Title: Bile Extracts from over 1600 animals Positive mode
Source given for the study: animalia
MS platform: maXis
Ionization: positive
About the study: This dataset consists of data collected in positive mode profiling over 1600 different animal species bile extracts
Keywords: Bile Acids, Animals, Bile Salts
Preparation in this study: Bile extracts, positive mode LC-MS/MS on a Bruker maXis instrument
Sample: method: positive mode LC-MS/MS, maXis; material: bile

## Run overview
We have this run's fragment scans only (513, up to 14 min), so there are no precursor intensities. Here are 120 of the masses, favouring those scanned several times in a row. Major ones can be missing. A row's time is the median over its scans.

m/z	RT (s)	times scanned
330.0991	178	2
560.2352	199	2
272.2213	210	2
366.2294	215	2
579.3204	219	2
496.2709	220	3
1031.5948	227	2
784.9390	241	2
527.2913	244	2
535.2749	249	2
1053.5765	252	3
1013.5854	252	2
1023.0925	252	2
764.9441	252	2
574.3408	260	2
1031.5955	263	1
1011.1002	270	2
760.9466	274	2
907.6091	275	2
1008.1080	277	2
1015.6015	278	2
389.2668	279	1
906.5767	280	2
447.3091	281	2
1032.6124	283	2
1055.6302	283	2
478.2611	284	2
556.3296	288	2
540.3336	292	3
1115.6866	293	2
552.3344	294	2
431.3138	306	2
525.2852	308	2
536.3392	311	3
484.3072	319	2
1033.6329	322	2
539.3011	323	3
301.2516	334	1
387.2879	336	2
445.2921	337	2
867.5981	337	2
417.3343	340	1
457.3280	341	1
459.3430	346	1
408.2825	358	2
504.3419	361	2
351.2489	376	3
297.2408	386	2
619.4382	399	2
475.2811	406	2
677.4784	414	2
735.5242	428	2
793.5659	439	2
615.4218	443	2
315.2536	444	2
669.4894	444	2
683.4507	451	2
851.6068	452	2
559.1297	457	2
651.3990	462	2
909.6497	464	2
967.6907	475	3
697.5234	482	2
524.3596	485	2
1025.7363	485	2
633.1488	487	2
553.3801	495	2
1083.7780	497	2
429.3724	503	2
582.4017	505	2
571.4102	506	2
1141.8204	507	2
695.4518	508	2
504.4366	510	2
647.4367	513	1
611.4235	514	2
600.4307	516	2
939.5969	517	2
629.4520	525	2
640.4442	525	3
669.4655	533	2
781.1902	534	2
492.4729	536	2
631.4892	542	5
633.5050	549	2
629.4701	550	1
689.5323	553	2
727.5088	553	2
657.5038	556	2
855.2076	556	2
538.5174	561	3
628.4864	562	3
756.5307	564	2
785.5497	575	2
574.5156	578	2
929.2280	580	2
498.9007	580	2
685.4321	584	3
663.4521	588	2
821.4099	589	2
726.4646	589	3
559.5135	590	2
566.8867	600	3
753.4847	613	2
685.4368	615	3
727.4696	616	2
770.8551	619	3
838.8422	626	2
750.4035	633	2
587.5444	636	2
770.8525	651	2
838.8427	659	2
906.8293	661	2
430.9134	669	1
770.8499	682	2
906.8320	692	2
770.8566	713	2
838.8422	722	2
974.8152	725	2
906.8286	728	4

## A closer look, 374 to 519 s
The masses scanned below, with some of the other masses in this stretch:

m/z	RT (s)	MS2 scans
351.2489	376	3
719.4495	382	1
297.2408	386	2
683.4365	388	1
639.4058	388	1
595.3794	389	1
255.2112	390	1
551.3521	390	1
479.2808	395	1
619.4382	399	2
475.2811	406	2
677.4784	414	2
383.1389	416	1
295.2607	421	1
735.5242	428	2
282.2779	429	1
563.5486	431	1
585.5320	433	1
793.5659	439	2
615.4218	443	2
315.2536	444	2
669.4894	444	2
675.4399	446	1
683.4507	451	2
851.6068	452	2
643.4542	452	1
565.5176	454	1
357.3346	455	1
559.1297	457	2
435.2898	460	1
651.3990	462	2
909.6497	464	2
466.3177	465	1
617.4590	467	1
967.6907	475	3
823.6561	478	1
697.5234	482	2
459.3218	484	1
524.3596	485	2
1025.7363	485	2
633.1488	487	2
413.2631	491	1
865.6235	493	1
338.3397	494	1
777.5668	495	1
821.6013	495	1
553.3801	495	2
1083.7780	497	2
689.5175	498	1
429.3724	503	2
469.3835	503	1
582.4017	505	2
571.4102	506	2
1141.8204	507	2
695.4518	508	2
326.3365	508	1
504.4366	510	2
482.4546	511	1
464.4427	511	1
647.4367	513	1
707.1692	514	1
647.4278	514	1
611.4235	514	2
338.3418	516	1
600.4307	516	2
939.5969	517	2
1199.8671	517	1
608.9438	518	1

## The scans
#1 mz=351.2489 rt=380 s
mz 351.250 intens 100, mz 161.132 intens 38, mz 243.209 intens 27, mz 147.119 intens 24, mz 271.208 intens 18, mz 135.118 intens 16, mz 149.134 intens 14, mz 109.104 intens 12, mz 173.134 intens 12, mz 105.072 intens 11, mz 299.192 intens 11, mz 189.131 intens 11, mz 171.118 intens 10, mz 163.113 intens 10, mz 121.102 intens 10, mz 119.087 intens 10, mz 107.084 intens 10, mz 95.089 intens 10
Fragments with one fitting formula: 163.113 C11H15O+, 161.132 C12H17+, 135.118 C10H15+, 121.102 C9H13+.

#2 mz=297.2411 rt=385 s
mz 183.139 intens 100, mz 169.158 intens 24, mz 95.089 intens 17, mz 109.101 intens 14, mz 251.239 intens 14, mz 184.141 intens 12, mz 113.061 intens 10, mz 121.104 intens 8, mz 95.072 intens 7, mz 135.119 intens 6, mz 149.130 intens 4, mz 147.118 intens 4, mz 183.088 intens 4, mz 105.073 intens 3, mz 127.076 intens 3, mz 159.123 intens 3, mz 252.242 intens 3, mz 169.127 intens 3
C18H33O3+; most likely C18H32O3 as [M+H]+. No structure assigned.
Fragment ions: 109.101 = C8H13+; 113.061 = C6H9O2+; 169.158 = C11H21O+; 183.139 = C11H19O2+; 251.239 = C17H31O+ loss of CH2O2

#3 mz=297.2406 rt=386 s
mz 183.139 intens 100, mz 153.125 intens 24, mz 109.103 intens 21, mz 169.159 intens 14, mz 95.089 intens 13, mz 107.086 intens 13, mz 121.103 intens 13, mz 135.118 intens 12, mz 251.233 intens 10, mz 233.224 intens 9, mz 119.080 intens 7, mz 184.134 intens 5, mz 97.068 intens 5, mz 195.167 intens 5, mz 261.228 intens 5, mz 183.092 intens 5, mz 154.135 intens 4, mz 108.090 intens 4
Best ion formula, uncertain: C18H33O3+. A better scan would help confirm this.
Fragment ions: 107.086 = C8H11+; 169.159 = C11H21O+; 183.139 = C11H19O2+

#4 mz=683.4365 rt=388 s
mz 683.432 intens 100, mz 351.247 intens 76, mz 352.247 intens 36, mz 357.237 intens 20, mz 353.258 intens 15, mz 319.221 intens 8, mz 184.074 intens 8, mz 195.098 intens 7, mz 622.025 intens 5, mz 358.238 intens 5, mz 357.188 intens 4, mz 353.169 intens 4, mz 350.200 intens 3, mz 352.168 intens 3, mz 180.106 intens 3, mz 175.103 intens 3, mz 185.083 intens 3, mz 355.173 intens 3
Best ion formula, uncertain: C35H64NaO11+. Another ion of the same compound would help confirm this.

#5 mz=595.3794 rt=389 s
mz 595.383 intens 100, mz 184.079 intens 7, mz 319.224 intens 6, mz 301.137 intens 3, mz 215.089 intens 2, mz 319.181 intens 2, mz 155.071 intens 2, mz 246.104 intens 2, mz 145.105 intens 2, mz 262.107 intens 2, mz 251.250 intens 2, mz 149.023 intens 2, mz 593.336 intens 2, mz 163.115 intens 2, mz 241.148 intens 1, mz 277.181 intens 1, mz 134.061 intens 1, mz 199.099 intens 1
Best ion formula, uncertain: C31H56NaO9+. Another ion of the same compound would help confirm this.

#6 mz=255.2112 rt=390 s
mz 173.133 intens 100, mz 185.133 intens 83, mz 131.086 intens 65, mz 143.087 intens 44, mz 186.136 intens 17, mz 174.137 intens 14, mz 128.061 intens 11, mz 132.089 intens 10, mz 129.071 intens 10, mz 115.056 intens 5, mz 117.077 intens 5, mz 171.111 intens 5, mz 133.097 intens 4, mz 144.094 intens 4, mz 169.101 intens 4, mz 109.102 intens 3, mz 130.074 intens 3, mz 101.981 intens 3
Composition C19H27+; not identified further.
Fragment ions: 128.061 = C10H8+•; 129.071 = C10H9+; 131.086 = C10H11+; 143.087 = C11H11+; 173.133 = C13H17+ loss of C6H10; 185.133 = C14H17+ loss of C5H10
Ranked candidates: 18-Norabieta-8,11,13-trien-4-ol, CC(C)c1ccc2c(c1)CCC1C(C)(O)CCCC21C as [M+H-H2O]+ (24%); CC1=CCCC2(C)c3ccc(C(C)C)cc3CCC12 as [M+H]+ (in silico) (6%); CC1=CCC2(C)c3ccc(C(C)C)cc3CCC2C1 as [M+H]+ (4%); something else (66%)

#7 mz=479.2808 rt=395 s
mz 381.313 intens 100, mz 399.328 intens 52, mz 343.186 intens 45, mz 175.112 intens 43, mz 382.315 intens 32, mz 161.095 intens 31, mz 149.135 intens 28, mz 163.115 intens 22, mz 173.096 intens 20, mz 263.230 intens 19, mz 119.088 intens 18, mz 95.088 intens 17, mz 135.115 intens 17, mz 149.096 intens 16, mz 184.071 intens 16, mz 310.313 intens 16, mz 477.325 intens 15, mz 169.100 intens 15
Mass differences fit SO3 to 399.328.

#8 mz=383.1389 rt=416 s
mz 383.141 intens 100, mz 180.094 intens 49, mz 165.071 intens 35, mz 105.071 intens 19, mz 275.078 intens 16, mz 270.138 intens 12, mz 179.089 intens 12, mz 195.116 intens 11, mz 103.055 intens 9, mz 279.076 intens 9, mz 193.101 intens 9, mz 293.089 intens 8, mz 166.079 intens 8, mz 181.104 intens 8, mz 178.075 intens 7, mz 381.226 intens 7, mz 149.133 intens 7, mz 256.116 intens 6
C22H24O4P+; most likely C22H23O4P as [M+H]+. No structure assigned.
Fragment ions: 103.055 = C8H7+; 105.071 = C8H9+; 149.133 = C11H17+; 165.071 = C13H9+; 166.079 = C13H10+•; 180.094 = C14H12+•; 193.101 = C15H13+; 195.116 = C15H15+; 279.076 = C14H16O4P+; 383.141 = C22H24O4P+ precursor
Ranked candidates for C22H23O4P [M+H]+: (2,6-dimethylphenyl) bis(2-methylphenyl) phosphate, Cc1ccccc1OP(=O)(Oc1ccccc1C)Oc1c(C)cccc1C (9%); Cc1ccccc1OP(=O)(Oc1ccccc1C)Oc1cccc(C)c1C (in silico) (3%); something else (88%)

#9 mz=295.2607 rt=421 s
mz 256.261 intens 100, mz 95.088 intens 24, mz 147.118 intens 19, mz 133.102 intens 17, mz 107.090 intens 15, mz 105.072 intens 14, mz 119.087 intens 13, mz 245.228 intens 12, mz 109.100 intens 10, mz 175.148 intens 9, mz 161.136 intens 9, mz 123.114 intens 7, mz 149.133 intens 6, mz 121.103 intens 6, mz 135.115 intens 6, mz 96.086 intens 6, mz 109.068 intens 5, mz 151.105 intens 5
Best ion formula, uncertain: C19H35O2+. A better scan would help confirm this. Some main peaks are unassigned, so the spectrum may be mixed.

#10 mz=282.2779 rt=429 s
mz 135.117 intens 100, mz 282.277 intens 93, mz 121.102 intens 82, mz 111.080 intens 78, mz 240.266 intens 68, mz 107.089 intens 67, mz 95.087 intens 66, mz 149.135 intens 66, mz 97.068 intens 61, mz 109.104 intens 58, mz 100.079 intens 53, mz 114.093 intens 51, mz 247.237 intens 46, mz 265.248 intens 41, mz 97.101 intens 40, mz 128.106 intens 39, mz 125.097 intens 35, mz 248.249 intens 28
Tentative formulas, best first: C18H36NO+, score 0.34. Fragments with one fitting formula: 97.101 C7H13+.

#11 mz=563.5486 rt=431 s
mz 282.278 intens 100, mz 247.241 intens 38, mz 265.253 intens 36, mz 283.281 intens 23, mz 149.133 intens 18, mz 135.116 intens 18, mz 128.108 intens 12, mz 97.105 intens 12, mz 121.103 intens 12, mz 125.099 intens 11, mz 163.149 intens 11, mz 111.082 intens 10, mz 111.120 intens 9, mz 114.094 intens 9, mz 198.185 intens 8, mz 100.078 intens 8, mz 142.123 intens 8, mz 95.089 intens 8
Composition C36H71N2O2+; not identified further.
Fragment ions: 135.116 = C10H15+; 142.123 = C8H16NO+; 149.133 = C11H17+; 163.149 = C12H19+; 198.185 = C12H24NO+; 247.241 = C18H31+; 265.253 = C18H33O+; 282.278 = C18H36NO+

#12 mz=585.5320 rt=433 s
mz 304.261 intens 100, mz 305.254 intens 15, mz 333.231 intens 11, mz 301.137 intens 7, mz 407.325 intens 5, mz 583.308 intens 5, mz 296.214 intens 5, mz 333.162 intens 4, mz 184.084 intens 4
Composition C36H70N2NaO2+; not identified further. A better scan would help confirm this.
Fragment ions: 304.261 = C18H35NNaO+

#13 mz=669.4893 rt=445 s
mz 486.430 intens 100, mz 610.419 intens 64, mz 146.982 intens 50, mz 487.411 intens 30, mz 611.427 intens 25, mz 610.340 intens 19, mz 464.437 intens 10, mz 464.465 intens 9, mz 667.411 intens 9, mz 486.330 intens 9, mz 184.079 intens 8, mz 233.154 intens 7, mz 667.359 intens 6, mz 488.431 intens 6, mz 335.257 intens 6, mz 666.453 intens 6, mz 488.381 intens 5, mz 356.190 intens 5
C35H71N2NaO6P+; most likely C35H71N2O6P as [M+Na]+. No structure assigned. A better scan would help confirm this.
Fragment ions: 146.982 = C2H5NaO4P+; 233.154 = C15H21O2+; 486.330 = C24H50NNaO5P+; 610.419 = C32H62NNaO6P+ loss of C3H9N

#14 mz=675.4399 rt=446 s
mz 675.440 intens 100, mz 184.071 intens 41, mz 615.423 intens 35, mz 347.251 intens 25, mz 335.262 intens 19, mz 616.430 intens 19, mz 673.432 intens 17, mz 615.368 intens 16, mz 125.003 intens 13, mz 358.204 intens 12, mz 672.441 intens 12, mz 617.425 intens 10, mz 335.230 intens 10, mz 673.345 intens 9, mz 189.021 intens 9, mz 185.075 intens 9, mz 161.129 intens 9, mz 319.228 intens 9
Mass differences fit C2H4O2 to 615.423.

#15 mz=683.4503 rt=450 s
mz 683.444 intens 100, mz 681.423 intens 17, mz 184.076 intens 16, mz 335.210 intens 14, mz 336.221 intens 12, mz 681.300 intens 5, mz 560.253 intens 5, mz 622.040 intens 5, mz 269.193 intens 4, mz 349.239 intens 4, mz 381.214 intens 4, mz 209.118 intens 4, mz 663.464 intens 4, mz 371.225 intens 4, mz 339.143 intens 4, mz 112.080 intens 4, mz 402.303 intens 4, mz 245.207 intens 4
Not annotated.

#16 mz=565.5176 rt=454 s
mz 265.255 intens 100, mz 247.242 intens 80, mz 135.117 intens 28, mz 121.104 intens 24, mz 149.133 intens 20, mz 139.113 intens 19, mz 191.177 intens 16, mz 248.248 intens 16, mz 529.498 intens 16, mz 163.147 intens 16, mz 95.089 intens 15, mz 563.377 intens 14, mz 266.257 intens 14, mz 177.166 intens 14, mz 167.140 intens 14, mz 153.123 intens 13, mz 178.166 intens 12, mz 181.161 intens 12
Composition C36H69O4+; not identified further. A better scan would help confirm this.

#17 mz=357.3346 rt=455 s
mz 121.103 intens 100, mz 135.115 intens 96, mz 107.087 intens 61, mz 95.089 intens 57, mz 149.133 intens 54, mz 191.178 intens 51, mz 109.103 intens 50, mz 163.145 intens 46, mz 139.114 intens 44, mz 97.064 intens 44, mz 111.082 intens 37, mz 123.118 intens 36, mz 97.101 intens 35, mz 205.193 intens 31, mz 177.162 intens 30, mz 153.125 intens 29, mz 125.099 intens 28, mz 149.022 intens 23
Fragments with one fitting formula: 149.133 C11H17+, 123.118 C9H15+, 111.082 C7H11O+, 107.087 C8H11+, 97.101 C7H13+.

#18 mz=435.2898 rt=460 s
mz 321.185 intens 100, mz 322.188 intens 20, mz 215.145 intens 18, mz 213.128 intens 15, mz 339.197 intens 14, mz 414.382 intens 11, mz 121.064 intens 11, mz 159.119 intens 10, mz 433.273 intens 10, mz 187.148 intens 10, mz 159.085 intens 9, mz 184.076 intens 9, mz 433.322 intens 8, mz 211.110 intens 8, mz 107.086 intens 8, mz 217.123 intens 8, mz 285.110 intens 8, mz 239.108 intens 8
Fragments with one fitting formula: 107.086 C8H11+.

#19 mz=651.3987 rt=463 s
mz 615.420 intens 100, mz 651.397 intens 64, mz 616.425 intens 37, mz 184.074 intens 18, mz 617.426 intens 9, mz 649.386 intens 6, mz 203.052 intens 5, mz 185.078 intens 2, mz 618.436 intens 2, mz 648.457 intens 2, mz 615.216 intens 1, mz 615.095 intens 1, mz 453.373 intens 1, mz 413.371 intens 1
C35H61ClNaO7+; most likely C35H61ClO7 as [M+Na]+. No structure assigned. A better scan would help confirm this.
Fragment ions: 203.052 = C6H12NaO6+; 615.420 = C35H60NaO7+ loss of HCl; 651.397 = C35H61ClNaO7+ precursor
Ranked candidates for C35H61ClO7 [M+Na]+: CCC(CCC(C)C1CCC2C3CC(Cl)C4(O)CC(OC5OC(CO)C(O)C(O)C5O)CCC4(C)C3CCC12C)C(C)C (37%); something else (63%)

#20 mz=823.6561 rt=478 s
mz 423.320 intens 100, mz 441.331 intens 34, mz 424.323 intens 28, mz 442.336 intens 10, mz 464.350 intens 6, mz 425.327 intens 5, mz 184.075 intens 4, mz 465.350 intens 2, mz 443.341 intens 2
Composition C54H88NaO4+; not identified further. A better scan would help confirm this.

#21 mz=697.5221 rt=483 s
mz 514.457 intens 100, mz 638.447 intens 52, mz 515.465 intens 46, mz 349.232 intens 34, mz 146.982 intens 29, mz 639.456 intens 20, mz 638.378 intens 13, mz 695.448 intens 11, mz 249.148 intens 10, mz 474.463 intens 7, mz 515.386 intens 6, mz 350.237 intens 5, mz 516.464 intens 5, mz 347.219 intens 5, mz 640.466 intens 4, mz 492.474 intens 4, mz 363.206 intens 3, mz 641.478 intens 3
C37H75N2NaO6P+; most likely C37H75N2O6P as [M+Na]+. No structure assigned.

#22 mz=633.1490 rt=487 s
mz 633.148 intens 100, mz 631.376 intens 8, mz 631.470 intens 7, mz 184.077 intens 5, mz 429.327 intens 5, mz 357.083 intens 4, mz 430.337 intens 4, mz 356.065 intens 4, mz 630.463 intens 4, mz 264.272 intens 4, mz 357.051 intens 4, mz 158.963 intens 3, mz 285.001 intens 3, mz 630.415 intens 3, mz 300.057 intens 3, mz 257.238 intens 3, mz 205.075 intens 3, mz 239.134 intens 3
Reads as siloxane background ion. A better scan would help confirm this.

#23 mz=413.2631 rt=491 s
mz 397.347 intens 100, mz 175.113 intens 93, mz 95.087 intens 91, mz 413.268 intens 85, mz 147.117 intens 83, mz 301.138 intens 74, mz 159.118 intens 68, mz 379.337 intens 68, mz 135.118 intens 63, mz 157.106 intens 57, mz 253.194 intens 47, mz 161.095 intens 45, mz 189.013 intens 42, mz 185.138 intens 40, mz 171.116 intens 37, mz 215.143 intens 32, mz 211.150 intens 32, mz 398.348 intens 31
Composition C24H38NaO4+; not identified further. A better scan would help confirm this.
Fragment ions: 135.118 = C10H15+; 147.117 = C11H15+; 159.118 = C12H15+; 161.095 = C11H13O+; 171.116 = C13H15+; 175.113 = C12H15O+; 211.150 = C16H19+; 215.143 = C15H19O+; 413.268 = C24H38NaO4+ precursor

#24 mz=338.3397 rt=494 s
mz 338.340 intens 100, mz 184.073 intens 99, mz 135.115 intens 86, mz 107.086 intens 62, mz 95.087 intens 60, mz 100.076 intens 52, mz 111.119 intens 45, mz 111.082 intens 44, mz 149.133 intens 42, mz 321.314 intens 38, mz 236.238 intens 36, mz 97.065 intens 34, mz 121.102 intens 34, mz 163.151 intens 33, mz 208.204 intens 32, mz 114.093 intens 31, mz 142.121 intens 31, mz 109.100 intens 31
Mass differences fit NH3 to 321.314. Fragments with one fitting formula: 121.102 C9H13+, 111.082 C7H11O+, 107.086 C8H11+, 97.065 C6H9O+.

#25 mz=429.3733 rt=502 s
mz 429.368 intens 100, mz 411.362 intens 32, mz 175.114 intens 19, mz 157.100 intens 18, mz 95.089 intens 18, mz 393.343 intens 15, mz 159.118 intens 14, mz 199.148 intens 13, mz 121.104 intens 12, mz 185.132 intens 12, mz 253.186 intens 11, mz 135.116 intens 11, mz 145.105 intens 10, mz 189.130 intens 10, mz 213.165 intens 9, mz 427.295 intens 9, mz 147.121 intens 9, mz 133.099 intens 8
Fragments with one fitting formula: 159.118 C12H15+.

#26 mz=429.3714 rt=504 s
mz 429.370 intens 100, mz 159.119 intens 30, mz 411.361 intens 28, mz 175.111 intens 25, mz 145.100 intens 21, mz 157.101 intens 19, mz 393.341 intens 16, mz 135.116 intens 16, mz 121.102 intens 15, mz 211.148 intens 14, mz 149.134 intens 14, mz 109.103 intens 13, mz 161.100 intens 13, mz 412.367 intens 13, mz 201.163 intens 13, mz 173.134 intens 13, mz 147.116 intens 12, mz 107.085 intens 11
C29H49O2+; most likely C29H48O2 as [M+H]+. No structure assigned.

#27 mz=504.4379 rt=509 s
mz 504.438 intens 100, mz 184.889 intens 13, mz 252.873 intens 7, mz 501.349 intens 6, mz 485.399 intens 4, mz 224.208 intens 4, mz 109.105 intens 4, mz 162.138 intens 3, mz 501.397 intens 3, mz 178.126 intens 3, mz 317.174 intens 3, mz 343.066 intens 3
Composition C30H59NNaO3+; not identified further. Another ion of the same compound would help confirm this.

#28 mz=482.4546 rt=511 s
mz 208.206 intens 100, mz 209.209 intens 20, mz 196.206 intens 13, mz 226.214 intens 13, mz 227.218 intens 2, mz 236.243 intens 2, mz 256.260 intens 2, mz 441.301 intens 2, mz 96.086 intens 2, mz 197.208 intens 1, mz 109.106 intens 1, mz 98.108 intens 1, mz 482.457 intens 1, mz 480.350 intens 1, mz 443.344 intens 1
C30H60NO3+; most likely C30H59NO3 as [M+H]+. No structure assigned. A better scan would help confirm this.
Fragment ions: 196.206 = C13H26N+; 208.206 = C14H26N+; 482.457 = C30H60NO3+ precursor

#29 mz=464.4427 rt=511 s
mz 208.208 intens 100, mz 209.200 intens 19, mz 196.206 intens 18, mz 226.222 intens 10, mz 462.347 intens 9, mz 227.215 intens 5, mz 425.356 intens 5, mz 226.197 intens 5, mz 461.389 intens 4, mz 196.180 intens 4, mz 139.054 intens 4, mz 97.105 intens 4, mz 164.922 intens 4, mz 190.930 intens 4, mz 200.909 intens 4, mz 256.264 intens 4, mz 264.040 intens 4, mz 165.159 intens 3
Best ion formula, uncertain: C30H58NO2+.

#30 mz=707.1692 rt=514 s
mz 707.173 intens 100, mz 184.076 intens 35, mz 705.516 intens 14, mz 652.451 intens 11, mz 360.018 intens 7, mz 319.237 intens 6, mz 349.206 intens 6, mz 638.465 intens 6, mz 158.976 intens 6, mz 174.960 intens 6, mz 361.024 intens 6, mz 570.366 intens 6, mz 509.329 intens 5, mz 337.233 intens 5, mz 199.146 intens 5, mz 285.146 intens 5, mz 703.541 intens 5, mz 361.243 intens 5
Reads as siloxane background ion. A better scan would help confirm this.

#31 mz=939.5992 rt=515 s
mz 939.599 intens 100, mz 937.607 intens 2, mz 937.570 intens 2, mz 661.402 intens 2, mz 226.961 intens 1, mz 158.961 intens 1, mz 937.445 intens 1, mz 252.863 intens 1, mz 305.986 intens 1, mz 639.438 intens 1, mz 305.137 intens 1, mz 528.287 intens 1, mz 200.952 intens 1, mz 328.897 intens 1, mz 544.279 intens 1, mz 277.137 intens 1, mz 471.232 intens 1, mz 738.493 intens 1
Best ion formula, uncertain: C51H88O13P+. A better scan would help confirm this.

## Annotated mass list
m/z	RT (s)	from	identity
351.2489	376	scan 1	unknown
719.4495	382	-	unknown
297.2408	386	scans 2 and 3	probably C18H32O3 [M+H]+
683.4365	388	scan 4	tentatively C35H64NaO11+
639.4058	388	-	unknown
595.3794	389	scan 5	tentatively C31H56NaO9+
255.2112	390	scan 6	C19H27+
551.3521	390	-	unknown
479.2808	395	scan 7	unknown
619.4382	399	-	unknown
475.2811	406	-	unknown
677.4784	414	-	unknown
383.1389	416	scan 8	probably C22H23O4P [M+H]+
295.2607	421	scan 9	tentatively C19H35O2+ (the spectrum may be mixed)
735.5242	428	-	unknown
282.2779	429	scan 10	unknown
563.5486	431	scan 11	C36H71N2O2+
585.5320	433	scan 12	probably C36H70N2NaO2+
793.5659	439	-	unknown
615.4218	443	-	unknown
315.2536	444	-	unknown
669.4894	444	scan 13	probably C35H71N2O6P [M+Na]+
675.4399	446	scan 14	unknown
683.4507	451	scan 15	unknown
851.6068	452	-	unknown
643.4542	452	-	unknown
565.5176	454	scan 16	probably C36H69O4+
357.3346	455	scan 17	unknown
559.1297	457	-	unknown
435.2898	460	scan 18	unknown
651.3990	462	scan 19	probably C35H61ClO7 [M+Na]+
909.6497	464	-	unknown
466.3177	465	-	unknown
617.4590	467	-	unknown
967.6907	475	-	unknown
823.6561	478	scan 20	probably C54H88NaO4+
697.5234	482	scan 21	probably C37H75N2O6P [M+Na]+
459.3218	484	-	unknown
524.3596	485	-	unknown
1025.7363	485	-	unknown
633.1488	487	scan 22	probably a siloxane background ion
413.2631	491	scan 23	probably C24H38NaO4+
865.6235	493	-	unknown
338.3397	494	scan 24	unknown
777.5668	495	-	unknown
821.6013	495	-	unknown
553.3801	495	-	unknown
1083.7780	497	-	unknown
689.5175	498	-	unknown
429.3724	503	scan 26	probably C29H48O2 [M+H]+
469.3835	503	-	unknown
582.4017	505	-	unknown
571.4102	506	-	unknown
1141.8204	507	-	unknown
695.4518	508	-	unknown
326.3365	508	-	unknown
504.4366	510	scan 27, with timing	probably [M+Na]+ of the molecule that gives 482.4546 (C30H59NO3)
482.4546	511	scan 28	probably C30H59NO3 [M+H]+
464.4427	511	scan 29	tentatively C30H58NO2+
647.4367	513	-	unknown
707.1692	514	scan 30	probably a siloxane background ion
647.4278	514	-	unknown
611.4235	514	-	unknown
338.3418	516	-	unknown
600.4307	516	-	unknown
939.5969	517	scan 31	tentatively C51H88O13P+
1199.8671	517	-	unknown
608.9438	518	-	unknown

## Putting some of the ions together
- At 511 s, 2 masses probably come from one molecule, C30H59NO3: 482.4546 [M+H]+ and 504.4366 [M+Na]+.